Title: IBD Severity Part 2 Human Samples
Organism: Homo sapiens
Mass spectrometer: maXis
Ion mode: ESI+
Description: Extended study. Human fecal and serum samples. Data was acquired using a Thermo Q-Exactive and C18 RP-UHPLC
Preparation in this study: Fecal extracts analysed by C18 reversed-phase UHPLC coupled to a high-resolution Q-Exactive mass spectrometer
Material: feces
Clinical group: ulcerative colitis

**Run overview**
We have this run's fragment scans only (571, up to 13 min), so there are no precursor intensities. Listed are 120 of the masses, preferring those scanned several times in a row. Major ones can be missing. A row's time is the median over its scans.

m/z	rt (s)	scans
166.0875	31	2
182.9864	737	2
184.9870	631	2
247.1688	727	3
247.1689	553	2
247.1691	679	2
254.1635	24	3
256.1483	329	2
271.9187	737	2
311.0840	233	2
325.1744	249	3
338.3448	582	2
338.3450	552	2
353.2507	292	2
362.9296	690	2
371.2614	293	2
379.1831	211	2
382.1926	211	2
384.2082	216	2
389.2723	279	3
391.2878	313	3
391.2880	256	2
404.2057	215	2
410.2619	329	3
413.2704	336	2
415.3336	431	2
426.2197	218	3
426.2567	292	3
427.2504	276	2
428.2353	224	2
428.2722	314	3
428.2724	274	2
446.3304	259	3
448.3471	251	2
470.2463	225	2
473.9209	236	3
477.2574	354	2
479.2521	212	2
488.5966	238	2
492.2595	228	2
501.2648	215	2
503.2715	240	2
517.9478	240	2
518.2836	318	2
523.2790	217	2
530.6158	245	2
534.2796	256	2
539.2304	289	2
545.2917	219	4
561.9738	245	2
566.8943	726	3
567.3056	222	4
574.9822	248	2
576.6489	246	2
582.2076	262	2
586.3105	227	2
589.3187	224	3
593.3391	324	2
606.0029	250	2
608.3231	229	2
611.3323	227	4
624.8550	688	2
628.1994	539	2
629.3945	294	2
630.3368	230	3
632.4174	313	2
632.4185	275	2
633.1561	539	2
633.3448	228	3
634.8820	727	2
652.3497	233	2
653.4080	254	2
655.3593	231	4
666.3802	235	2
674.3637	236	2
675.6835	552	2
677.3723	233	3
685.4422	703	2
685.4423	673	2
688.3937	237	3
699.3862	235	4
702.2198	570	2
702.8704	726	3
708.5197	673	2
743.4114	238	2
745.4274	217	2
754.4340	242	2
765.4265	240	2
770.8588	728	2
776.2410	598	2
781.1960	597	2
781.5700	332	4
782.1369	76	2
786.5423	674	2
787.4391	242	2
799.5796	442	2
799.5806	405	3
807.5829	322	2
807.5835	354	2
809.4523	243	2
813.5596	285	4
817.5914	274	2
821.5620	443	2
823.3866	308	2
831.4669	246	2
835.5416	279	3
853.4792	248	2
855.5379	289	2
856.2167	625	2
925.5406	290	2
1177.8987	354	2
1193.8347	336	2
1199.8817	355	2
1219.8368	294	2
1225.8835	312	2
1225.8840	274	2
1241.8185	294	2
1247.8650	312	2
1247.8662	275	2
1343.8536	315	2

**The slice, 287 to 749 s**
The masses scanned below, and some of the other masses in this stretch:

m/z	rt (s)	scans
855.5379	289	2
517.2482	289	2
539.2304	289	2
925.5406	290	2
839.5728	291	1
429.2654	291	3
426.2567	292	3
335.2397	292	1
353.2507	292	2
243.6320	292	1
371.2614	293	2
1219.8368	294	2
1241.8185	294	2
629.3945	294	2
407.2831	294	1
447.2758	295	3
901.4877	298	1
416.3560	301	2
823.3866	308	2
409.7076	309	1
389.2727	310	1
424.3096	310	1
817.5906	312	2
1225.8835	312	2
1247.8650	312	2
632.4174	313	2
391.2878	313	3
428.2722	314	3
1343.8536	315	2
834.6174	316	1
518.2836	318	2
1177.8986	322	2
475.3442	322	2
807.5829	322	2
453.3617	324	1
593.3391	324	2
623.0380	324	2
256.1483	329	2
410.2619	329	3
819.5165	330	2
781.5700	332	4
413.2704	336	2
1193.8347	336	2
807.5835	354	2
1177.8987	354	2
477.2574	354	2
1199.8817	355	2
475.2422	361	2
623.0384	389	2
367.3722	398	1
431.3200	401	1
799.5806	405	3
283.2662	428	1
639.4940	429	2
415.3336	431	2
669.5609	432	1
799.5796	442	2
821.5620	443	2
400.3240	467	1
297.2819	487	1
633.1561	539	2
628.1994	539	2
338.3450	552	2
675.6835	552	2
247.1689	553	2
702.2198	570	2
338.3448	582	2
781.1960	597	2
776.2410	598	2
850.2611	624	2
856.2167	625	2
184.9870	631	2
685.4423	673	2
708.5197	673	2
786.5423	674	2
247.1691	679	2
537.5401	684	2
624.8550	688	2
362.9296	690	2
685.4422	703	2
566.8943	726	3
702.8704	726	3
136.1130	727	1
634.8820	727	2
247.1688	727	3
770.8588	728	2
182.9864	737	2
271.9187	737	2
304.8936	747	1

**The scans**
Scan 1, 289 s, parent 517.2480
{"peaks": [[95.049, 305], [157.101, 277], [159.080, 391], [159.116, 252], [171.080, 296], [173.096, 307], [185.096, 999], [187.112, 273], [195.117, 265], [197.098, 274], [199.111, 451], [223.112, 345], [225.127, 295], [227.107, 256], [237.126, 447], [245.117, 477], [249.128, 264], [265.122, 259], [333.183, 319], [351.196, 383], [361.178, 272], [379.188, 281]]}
Ion C28H37O9+, likely [M+H]+ of C28H36O9; structure open.
Peak formulas, by exact mass: 379.188 C24H27O4+; 351.196 C23H27O3+; 333.183 C23H25O2+; 265.122 C18H17O2+; 249.128 C18H17O+; 245.117 C15H17O3+; 237.126 C17H17O+; 227.107 C15H15O2+; 225.127 C16H17O+; 199.111 C14H15O+; 187.112 C13H15O+; 185.096 C13H13O+; 173.096 C12H13O+; 171.080 C12H11O+; 159.116 C12H15+; 159.080 C11H11O+; 157.101 C12H13+; 95.049 C6H7O+

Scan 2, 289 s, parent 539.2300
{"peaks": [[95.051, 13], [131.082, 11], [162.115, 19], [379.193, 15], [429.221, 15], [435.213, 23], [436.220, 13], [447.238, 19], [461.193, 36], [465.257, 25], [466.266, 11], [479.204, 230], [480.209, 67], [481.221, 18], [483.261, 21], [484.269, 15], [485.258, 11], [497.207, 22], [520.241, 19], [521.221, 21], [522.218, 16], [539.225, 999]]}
Comes out with scan 1, and the two masses fit one molecule, C28H36O9, as [M+H]+ there and [M+Na]+ here. So this ion is probably C28H36NaO9+.
Peak formulas, by exact mass: 539.225 precursor; 481.221 C28H33O7+; 447.238 C25H35O7+ (C3HNaO2 lost)

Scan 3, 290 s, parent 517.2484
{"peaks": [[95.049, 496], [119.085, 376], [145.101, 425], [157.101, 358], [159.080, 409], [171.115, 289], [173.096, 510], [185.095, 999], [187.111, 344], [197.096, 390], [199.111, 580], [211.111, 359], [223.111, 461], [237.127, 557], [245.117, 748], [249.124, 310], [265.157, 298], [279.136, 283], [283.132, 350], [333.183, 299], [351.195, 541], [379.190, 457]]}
Ion C28H37O9+, likely [M+H]+ of C28H36O9; structure open.
Peak formulas, by exact mass: 379.190 C24H27O4+; 351.195 C23H27O3+; 333.183 C23H25O2+; 283.132 C18H19O3+; 279.136 C19H19O2+; 265.157 C19H21O+; 245.117 C15H17O3+; 237.127 C17H17O+; 223.111 C16H15O+; 211.111 C15H15O+; 199.111 C14H15O+; 197.096 C14H13O+; 187.111 C13H15O+; 185.095 C13H13O+; 173.096 C12H13O+; 171.115 C13H15+; 159.080 C11H11O+; 157.101 C12H13+; 145.101 C11H13+; 119.085 C9H11+; 95.049 C6H7O+

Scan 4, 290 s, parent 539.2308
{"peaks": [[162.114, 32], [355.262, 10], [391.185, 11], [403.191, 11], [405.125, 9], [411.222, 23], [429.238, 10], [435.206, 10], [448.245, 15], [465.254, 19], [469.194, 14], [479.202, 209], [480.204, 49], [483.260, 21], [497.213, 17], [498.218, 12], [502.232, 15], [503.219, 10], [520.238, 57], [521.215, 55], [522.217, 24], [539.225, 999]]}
Appears at about the same time as scan 1, and together they fit one molecule, C28H36O9, as [M+H]+ there and [M+Na]+ here. The ion is then C28H36NaO9+.

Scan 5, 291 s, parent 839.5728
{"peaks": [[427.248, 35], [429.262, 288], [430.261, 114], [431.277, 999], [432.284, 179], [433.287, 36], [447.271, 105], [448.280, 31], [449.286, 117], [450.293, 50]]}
The ion is C48H80NaO10+.
Peak formulas, by exact mass: 429.262 C26H37O5+

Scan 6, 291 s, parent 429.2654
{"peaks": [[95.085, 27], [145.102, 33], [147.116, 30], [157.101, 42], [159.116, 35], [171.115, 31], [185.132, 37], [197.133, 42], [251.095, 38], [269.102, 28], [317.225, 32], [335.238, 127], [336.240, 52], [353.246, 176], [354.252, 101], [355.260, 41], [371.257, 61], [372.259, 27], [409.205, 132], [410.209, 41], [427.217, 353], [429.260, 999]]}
The ion is C24H38NaO5+.

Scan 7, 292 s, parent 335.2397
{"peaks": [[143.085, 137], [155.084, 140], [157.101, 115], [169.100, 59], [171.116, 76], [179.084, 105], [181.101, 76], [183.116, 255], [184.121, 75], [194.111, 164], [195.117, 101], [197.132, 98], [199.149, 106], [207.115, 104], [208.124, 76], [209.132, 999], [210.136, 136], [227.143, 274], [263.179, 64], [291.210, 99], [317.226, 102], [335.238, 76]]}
The ion is C24H31O+.
Peak formulas, by exact mass: 335.238 precursor; 317.226 C24H29+ (H2O lost); 291.210 C22H27+ (C2H4O lost); 263.179 C20H23+ (C4H8O lost); 227.143 C16H19O+; 209.132 C16H17+; 197.132 C15H17+; 195.117 C15H15+; 183.116 C14H15+; 181.101 C14H13+; 179.084 C14H11+; 171.116 C13H15+; 169.100 C13H13+; 157.101 C12H13+; 143.085 C11H11+

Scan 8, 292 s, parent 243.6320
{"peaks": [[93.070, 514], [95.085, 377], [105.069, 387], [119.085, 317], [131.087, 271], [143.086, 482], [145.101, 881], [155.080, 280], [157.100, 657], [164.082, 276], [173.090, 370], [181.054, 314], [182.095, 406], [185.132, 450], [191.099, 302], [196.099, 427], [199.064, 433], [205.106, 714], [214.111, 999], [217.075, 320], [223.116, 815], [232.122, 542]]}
No annotation.

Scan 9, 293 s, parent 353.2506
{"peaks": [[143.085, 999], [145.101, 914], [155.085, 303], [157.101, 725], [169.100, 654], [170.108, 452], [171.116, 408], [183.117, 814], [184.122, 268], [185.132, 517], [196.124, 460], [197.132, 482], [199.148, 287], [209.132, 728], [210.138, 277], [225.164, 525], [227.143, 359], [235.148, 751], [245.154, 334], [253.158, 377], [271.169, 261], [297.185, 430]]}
The ion is C24H33O2+.
Peak formulas, by exact mass: 297.185 C20H25O2+ (C4H8 lost); 271.169 C18H23O2+ (C6H10 lost); 253.158 C18H21O+; 245.154 C16H21O2+; 235.148 C18H19+; 225.164 C17H21+; 209.132 C16H17+; 199.148 C15H19+; 197.132 C15H17+; 196.124 C15H16+•; 185.132 C14H17+; 183.117 C14H15+; 171.116 C13H15+; 170.108 C13H14+•; 169.100 C13H13+; 157.101 C12H13+; 155.085 C12H11+; 145.101 C11H13+; 143.085 C11H11+

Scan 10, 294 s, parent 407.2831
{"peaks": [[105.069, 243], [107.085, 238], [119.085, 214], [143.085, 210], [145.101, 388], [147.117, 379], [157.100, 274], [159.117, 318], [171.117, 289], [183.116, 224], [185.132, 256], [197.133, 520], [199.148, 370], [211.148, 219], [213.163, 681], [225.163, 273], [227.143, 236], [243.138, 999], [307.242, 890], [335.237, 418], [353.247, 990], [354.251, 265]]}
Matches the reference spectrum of 3-alpha-7-beta-12-keto. Formula C24H38O5, ion [M+H]+, structure CC(CCC(=O)O)C1CCC2C3C(O)CC4CC(O)CCC4(C)C3CC(=O)C12C.
Peak formulas, by exact mass: 353.247 C24H33O2+ (3 H2O lost); 335.237 C24H31O+; 307.242 C23H31+; 213.163 C16H21+; 211.148 C16H19+; 199.148 C15H19+; 197.133 C15H17+; 185.132 C14H17+; 183.116 C14H15+; 171.117 C13H15+; 159.117 C12H15+; 157.100 C12H13+; 147.117 C11H15+; 145.101 C11H13+; 143.085 C11H11+; 119.085 C9H11+; 107.085 C8H11+; 105.069 C8H9+

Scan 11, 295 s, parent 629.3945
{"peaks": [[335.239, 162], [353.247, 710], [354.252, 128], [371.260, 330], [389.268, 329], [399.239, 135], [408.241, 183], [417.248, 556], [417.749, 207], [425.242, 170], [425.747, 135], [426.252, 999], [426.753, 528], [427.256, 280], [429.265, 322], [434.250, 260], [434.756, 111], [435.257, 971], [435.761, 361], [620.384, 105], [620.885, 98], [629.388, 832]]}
Tentative composition C33H57O11+. This ion alone may not settle the call.

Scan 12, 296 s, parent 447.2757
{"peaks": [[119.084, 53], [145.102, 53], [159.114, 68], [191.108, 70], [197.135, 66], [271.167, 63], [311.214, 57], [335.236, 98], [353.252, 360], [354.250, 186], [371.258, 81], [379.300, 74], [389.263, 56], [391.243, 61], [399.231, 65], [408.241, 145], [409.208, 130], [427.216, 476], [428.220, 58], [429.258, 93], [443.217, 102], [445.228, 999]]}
The ion is C24H40NaO6+. Some main peaks are unassigned, so the spectrum may be mixed.

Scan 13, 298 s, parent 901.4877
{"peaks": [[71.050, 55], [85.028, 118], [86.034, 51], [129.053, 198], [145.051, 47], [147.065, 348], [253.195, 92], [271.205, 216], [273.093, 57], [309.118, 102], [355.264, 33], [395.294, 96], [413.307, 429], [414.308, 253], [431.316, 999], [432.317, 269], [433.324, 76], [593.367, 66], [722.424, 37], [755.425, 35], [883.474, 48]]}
Tentative composition C45H73O18+. This scan alone may not settle the call.

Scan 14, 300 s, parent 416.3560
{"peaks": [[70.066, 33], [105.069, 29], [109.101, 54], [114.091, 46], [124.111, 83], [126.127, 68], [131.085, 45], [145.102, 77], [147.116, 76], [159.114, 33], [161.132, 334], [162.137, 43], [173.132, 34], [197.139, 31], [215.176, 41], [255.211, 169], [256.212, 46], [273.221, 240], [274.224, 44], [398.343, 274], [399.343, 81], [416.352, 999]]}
[M+H]+ of C27H45NO2, probably Tomatidine, CC1CCC2(NC1)OC1CC3C4CCC5CC(O)CCC5(C)C4CCC3(C)C1C2C.
Structure candidates for C27H45NO2 [M+H]+, most likely first: Tomatidine, CC1CCC2(NC1)OC1CC3C4CCC5CC(O)CCC5(C)C4CCC3(C)C1C2C (88%); not listed (12%)
Peak formulas, by exact mass: 416.352 precursor; 273.221 C19H29O+; 255.211 C19H27+; 173.132 C13H17+; 161.132 C12H17+; 147.116 C11H15+; 131.085 C10H11+; 126.127 C8H16N+; 124.111 C8H14N+; 114.091 C6H12NO+; 109.101 C8H13+; 105.069 C8H9+; 70.066 C4H8N+

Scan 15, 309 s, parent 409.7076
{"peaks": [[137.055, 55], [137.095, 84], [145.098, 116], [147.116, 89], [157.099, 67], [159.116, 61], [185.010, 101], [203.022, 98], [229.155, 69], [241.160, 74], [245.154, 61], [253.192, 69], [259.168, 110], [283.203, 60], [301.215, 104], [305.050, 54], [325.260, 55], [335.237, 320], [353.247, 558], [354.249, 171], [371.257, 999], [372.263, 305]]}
By mass alone: 159.116 C12H15+, 147.116 C11H15+.

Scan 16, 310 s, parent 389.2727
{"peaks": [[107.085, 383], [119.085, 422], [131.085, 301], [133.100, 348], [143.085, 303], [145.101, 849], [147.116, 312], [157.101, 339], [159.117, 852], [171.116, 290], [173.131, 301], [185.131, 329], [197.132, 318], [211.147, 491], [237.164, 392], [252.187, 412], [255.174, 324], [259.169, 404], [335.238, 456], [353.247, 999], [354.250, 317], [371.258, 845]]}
Ion C24H37O4+, likely [M+H-2H2O]+ of C24H40O6; structure open. Class: Steroids and steroid derivatives.
Structure candidates, most likely first: 3beta,7alpha,12alpha-Trihydroxychol-5-en-24-oic Acid, CC(CCC(=O)O)C1CCC2C3C(O)C=C4CC(O)CCC4(C)C3CC(O)C12C as [M+H-H2O]+ (11%); CC(CCC(=O)O)C1CCC2C3C(O)C(O)C4CC(O)CCC4(C)C3CC(O)C12C as [M+H-2H2O]+ (5%); CC(CCC(=O)O)C1CCC2C3C(=O)C(O)C4CC(O)CCC4(C)C3CCC12C as [M+H-H2O]+ (4%); not listed (80%)
Peak formulas, by exact mass: 371.258 C24H35O3+ (H2O lost); 353.247 C24H33O2+ (2 H2O lost); 259.169 C17H23O2+; 255.174 C18H23O+; 252.187 C19H24+•; 211.147 C16H19+; 197.132 C15H17+; 185.131 C14H17+; 173.131 C13H17+; 171.116 C13H15+; 159.117 C12H15+; 157.101 C12H13+; 147.116 C11H15+; 145.101 C11H13+; 143.085 C11H11+; 133.100 C10H13+; 131.085 C10H11+; 119.085 C9H11+; 107.085 C8H11+

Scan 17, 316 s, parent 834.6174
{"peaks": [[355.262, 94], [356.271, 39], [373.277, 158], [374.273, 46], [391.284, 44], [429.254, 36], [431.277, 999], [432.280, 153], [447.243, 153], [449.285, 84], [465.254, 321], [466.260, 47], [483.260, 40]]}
Tentative composition C48H84NO10+.
Peak formulas, by exact mass: 447.243 C21H37NO9+•; 431.277 C26H39O5+; 391.284 C24H39O4+; 373.277 C27H35N+•; 355.262 C24H35O2+

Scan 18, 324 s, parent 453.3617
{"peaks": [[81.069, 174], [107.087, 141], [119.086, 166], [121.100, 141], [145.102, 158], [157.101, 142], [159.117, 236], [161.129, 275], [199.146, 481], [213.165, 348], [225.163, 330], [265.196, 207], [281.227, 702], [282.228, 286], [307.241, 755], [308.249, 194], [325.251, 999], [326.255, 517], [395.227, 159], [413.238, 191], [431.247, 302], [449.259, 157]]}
By mass alone: 157.101 C12H13+, 121.100 C9H13+, 81.069 C6H9+.

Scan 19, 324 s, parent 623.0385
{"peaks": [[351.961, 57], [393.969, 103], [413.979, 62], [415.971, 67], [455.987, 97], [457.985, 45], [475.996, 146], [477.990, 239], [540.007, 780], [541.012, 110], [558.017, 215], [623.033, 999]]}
Likely inorganic or metal-containing ion. This scan alone may not settle the call.

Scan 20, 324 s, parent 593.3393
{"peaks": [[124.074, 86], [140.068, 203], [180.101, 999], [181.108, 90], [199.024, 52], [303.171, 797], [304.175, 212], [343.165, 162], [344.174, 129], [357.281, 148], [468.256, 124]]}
Tentatively Urobilinogen, CCC1=C(C)C(Cc2[nH]c(Cc3[nH]c(CC4NC(=O)C(C)=C4CC)c(C)c3CCC(=O)O)c(CCC(=O)O)c2C)NC1=O (C33H44N4O6, [M+H]+).
Structure candidates for C33H44N4O6 [M+H]+, most likely first: Urobilinogen, CCC1=C(C)C(Cc2[nH]c(Cc3[nH]c(CC4NC(=O)C(C)=C4CC)c(C)c3CCC(=O)O)c(CCC(=O)O)c2C)NC1=O (63%); CCC1=C(C)C(Cc2[nH]c(Cc3[nH]c(CC4NC(=O)C(CC)=C4C)c(C)c3CCC(=O)O)c(CCC(=O)O)c2C)NC1=O (6%); not listed (31%)
Peak formulas, by exact mass: 344.174 C22H22N3O+; 343.165 C19H23N2O4+; 303.171 C20H21N3+•; 181.108 C8H13N4O+; 180.101 C10H14NO2+; 140.068 C5H8N4O+•

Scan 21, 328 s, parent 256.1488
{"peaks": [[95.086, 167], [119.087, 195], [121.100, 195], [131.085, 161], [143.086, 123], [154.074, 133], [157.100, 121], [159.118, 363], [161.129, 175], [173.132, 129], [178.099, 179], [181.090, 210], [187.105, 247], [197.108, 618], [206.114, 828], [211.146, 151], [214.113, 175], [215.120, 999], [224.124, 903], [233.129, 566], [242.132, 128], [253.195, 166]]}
Losses from the precursor: C6H6 to 178.099. By mass alone: 95.086 C7H11+.

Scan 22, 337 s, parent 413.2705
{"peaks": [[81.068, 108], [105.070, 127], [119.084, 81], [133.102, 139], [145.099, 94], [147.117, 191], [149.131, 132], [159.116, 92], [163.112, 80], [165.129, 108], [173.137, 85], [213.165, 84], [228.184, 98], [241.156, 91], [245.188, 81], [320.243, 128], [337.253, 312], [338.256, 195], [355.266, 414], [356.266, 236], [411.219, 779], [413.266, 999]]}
Ion C24H38NaO4+, likely [M+Na]+ of C24H38O4; structure open.

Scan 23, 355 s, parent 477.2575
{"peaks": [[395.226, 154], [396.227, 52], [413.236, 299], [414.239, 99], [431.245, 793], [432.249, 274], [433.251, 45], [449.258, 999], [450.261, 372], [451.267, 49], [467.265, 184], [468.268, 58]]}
Losses from the precursor: CO to 449.258, CH2O2 to 431.245, CH2O2 + H2O to 413.236.

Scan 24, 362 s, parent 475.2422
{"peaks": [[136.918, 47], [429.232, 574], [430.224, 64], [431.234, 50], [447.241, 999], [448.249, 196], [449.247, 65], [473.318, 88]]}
Losses from the precursor: CO to 447.241, CH2O2 to 429.232. Tentative formulas, best first: C32H31N2O2+, score 0.44.

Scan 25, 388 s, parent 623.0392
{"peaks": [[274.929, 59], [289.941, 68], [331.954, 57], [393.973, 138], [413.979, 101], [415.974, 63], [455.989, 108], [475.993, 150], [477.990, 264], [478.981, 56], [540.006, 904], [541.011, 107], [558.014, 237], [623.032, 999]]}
Likely inorganic or metal-containing ion. This scan alone may not settle the call.

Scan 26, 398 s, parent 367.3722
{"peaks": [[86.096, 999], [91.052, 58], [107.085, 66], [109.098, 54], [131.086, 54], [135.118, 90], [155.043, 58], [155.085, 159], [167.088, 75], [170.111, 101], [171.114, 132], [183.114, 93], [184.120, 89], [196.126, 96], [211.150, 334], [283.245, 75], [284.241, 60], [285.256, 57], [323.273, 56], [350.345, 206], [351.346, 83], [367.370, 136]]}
Tentatively the lipid FA 18:1 amide of cadaverine (C23H46N2O, [M+H]+).
Peak formulas, by exact mass: 367.370 precursor; 107.085 C8H11+; 86.096 C5H12N+

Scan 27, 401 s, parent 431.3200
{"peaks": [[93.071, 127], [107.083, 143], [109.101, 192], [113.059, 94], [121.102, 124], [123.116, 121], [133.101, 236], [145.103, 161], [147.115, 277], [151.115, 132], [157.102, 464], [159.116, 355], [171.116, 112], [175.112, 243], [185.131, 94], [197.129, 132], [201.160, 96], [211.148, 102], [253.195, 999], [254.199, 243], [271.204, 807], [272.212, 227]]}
Ion C27H43O4+, likely [M+H]+ of C27H42O4; structure open.
Peak formulas, by exact mass: 272.212 C19H28O+•; 271.204 C19H27O+; 253.195 C19H25+; 211.148 C16H19+; 185.131 C14H17+; 175.112 C12H15O+; 171.116 C13H15+; 159.116 C12H15+; 133.101 C10H13+; 123.116 C9H15+; 113.059 C6H9O2+; 109.101 C8H13+

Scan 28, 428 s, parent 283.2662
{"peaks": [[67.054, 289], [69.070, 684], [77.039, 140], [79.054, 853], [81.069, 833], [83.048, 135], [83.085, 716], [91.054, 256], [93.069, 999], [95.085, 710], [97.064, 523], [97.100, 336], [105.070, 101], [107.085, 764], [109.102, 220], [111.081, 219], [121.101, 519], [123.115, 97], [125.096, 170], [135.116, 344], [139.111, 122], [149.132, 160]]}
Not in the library, but it fragments like FA 18:2 offset by +2.0157 = +H2. Ion C18H35O2+, neutral C18H34O2. Suggests two more hydrogens (a reduced form). The link is tentative.
Peak formulas, by exact mass: 149.132 C11H17+; 139.111 C9H15O+; 135.116 C10H15+; 125.096 C8H13O+; 121.101 C9H13+; 111.081 C7H11O+; 107.085 C8H11+; 105.070 C8H9+; 97.100 C7H13+; 97.064 C6H9O+; 95.085 C7H11+; 93.069 C7H9+; 91.054 C7H7+; 83.085 C6H11+; 83.048 C5H7O+; 81.069 C6H9+; 79.054 C6H7+; 69.070 C5H9+; 67.054 C5H7+

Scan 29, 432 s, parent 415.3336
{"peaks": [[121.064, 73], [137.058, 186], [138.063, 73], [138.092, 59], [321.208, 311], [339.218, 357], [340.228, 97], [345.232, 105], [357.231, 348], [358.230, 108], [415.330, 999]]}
The ion is C24H44N2NaO2+. This ion alone may not settle the call. Some main peaks are unassigned, so the spectrum may be mixed.

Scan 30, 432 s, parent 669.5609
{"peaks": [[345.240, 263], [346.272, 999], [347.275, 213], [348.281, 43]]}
Tentative composition C40H74N2NaO4+.

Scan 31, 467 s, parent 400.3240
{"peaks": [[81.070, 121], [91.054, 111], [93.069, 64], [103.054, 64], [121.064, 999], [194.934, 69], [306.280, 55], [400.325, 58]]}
The ion is C26H42NO2+.
Peak formulas, by exact mass: 121.064 C8H9O+; 103.054 C8H7+; 93.069 C7H9+; 91.054 C7H7+; 81.070 C6H9+

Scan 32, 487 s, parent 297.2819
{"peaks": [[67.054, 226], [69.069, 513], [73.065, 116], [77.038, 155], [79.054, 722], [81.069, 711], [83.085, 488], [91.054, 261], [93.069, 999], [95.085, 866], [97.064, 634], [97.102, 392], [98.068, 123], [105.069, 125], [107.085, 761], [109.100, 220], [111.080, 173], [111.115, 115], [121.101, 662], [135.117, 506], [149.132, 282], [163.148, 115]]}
Ion C19H37O2+, likely [M+H]+ of C19H36O2; structure open.
Peak formulas, by exact mass: 163.148 C12H19+; 149.132 C11H17+; 135.117 C10H15+; 121.101 C9H13+; 111.080 C7H11O+; 107.085 C8H11+; 105.069 C8H9+; 97.064 C6H9O+; 95.085 C7H11+; 93.069 C7H9+; 91.054 C7H7+; 83.085 C6H11+; 81.069 C6H9+; 79.054 C6H7+; 77.038 C6H5+; 73.065 C4H9O+; 69.069 C5H9+; 67.054 C5H7+

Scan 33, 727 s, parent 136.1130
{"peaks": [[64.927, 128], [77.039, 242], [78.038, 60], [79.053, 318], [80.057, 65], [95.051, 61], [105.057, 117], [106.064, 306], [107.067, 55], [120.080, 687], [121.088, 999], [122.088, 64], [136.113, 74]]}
The ion is C9H14N+. This scan alone may not settle the call.
Peak formulas, by exact mass: 121.088 C8H11N+•; 120.080 C8H10N+ (CH4 lost); 106.064 C7H8N+ (C2H6 lost); 79.053 C6H7+ (C3H7N lost); 77.039 C6H5+ (C3H9N lost)

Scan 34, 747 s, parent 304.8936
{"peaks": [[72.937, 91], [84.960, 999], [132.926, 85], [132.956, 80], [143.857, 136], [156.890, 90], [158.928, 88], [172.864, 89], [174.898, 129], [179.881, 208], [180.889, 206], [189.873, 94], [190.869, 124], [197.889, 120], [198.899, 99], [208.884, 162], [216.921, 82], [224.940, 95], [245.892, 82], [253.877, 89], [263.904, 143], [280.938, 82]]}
Likely inorganic or metal-containing ion.

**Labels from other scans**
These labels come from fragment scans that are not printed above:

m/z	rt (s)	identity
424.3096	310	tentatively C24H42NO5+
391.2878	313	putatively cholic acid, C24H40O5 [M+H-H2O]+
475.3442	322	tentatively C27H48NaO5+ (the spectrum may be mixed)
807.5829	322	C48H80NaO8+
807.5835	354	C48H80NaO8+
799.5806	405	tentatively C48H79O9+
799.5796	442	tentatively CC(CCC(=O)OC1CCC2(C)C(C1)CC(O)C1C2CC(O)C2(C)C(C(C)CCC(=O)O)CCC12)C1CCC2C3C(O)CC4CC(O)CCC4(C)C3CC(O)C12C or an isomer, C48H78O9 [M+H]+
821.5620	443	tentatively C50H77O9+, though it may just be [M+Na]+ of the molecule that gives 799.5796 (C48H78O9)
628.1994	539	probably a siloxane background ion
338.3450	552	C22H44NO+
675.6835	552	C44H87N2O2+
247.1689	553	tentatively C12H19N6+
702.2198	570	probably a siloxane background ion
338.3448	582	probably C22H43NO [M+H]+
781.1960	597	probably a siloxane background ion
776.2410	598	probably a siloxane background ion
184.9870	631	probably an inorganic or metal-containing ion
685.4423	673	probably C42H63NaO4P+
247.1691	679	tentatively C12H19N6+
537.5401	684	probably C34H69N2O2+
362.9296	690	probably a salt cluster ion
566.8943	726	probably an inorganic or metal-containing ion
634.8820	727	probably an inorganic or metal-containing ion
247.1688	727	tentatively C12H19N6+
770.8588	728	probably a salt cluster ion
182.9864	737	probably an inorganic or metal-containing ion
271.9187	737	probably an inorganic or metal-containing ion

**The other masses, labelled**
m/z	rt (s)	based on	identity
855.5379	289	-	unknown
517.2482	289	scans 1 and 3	probably C28H36O9 [M+H]+
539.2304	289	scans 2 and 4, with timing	probably [M+Na]+ of the molecule that gives 517.2482 (C28H36O9)
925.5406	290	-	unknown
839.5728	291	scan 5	C48H80NaO10+
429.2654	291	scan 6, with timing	probably [M+Na]+ of the molecule that gives 407.2831 (putatively 3-alpha-7-beta-12-keto)
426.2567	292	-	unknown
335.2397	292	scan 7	C24H31O+
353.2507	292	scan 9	C24H33O2+
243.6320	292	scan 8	unknown
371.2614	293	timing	probably [M+H-2H2O]+ of the molecule that gives 407.2831 (putatively 3-alpha-7-beta-12-keto)
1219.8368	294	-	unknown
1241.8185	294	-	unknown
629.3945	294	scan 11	tentatively C33H57O11+
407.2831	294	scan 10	putatively 3-alpha-7-beta-12-keto, C24H38O5 [M+H]+
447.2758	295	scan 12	probably C24H40NaO6+ (the spectrum may be mixed)
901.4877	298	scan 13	tentatively C45H73O18+
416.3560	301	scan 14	likely Tomatidine, C27H45NO2 [M+H]+
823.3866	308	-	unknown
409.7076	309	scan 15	unknown
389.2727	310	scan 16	probably C24H40O6 [M+H-2H2O]+
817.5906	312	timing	probably [2M+H]+ of the molecule that gives 391.2878 (putatively cholic acid)
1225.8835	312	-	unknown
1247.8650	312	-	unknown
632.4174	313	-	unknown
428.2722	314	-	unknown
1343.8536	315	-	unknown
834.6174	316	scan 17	tentatively C48H84NO10+
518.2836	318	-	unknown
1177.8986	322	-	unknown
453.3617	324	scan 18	unknown
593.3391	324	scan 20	tentatively Urobilinogen, C33H44N4O6 [M+H]+
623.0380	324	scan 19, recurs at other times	probably an inorganic or metal-containing ion (perhaps background, or a peak's tail)
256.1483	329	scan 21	unknown
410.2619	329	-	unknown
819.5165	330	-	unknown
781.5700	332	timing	probably [2M+H]+ of the molecule that gives 413.2704 (C24H38O4)
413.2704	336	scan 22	probably C24H38O4 [M+Na]+
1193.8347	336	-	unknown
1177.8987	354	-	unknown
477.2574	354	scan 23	unknown
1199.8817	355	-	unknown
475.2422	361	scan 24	unknown
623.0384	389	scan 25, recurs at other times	probably an inorganic or metal-containing ion (perhaps background, or a peak's tail)
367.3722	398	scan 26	tentatively FA 18:1 amide of cadaverine, C23H46N2O [M+H]+
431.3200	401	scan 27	probably C27H42O4 [M+H]+
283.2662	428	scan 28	C18H35O2+
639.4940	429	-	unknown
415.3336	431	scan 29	probably C24H44N2NaO2+ (the spectrum may be mixed)
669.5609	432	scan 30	tentatively C40H74N2NaO4+
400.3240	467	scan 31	C26H42NO2+
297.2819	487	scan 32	probably C19H36O2 [M+H]+
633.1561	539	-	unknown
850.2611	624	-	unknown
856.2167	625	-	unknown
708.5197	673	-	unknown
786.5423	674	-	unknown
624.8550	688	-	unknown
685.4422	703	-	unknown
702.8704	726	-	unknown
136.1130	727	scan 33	probably C9H14N+
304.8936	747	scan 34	probably an inorganic or metal-containing ion

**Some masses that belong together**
- At 289 s, 2 masses probably come from one molecule, C28H36O9: 517.2482 [M+H]+ and 539.2304 [M+Na]+.
- At 294 s, 3 masses probably come from one molecule, putatively 3-alpha-7-beta-12-keto (C24H38O5): 407.2831 [M+H]+, 429.2654 [M+Na]+ and 371.2614 [M+H-2H2O]+.
- At 313 s, 2 masses probably come from one molecule, putatively cholic acid (C24H40O5): 391.2878 [M+H-H2O]+ and 817.5906 [2M+H]+.
- At 336 s, 2 masses probably come from one molecule, C24H38O4: 413.2704 [M+Na]+ and 781.5700 [2M+H]+.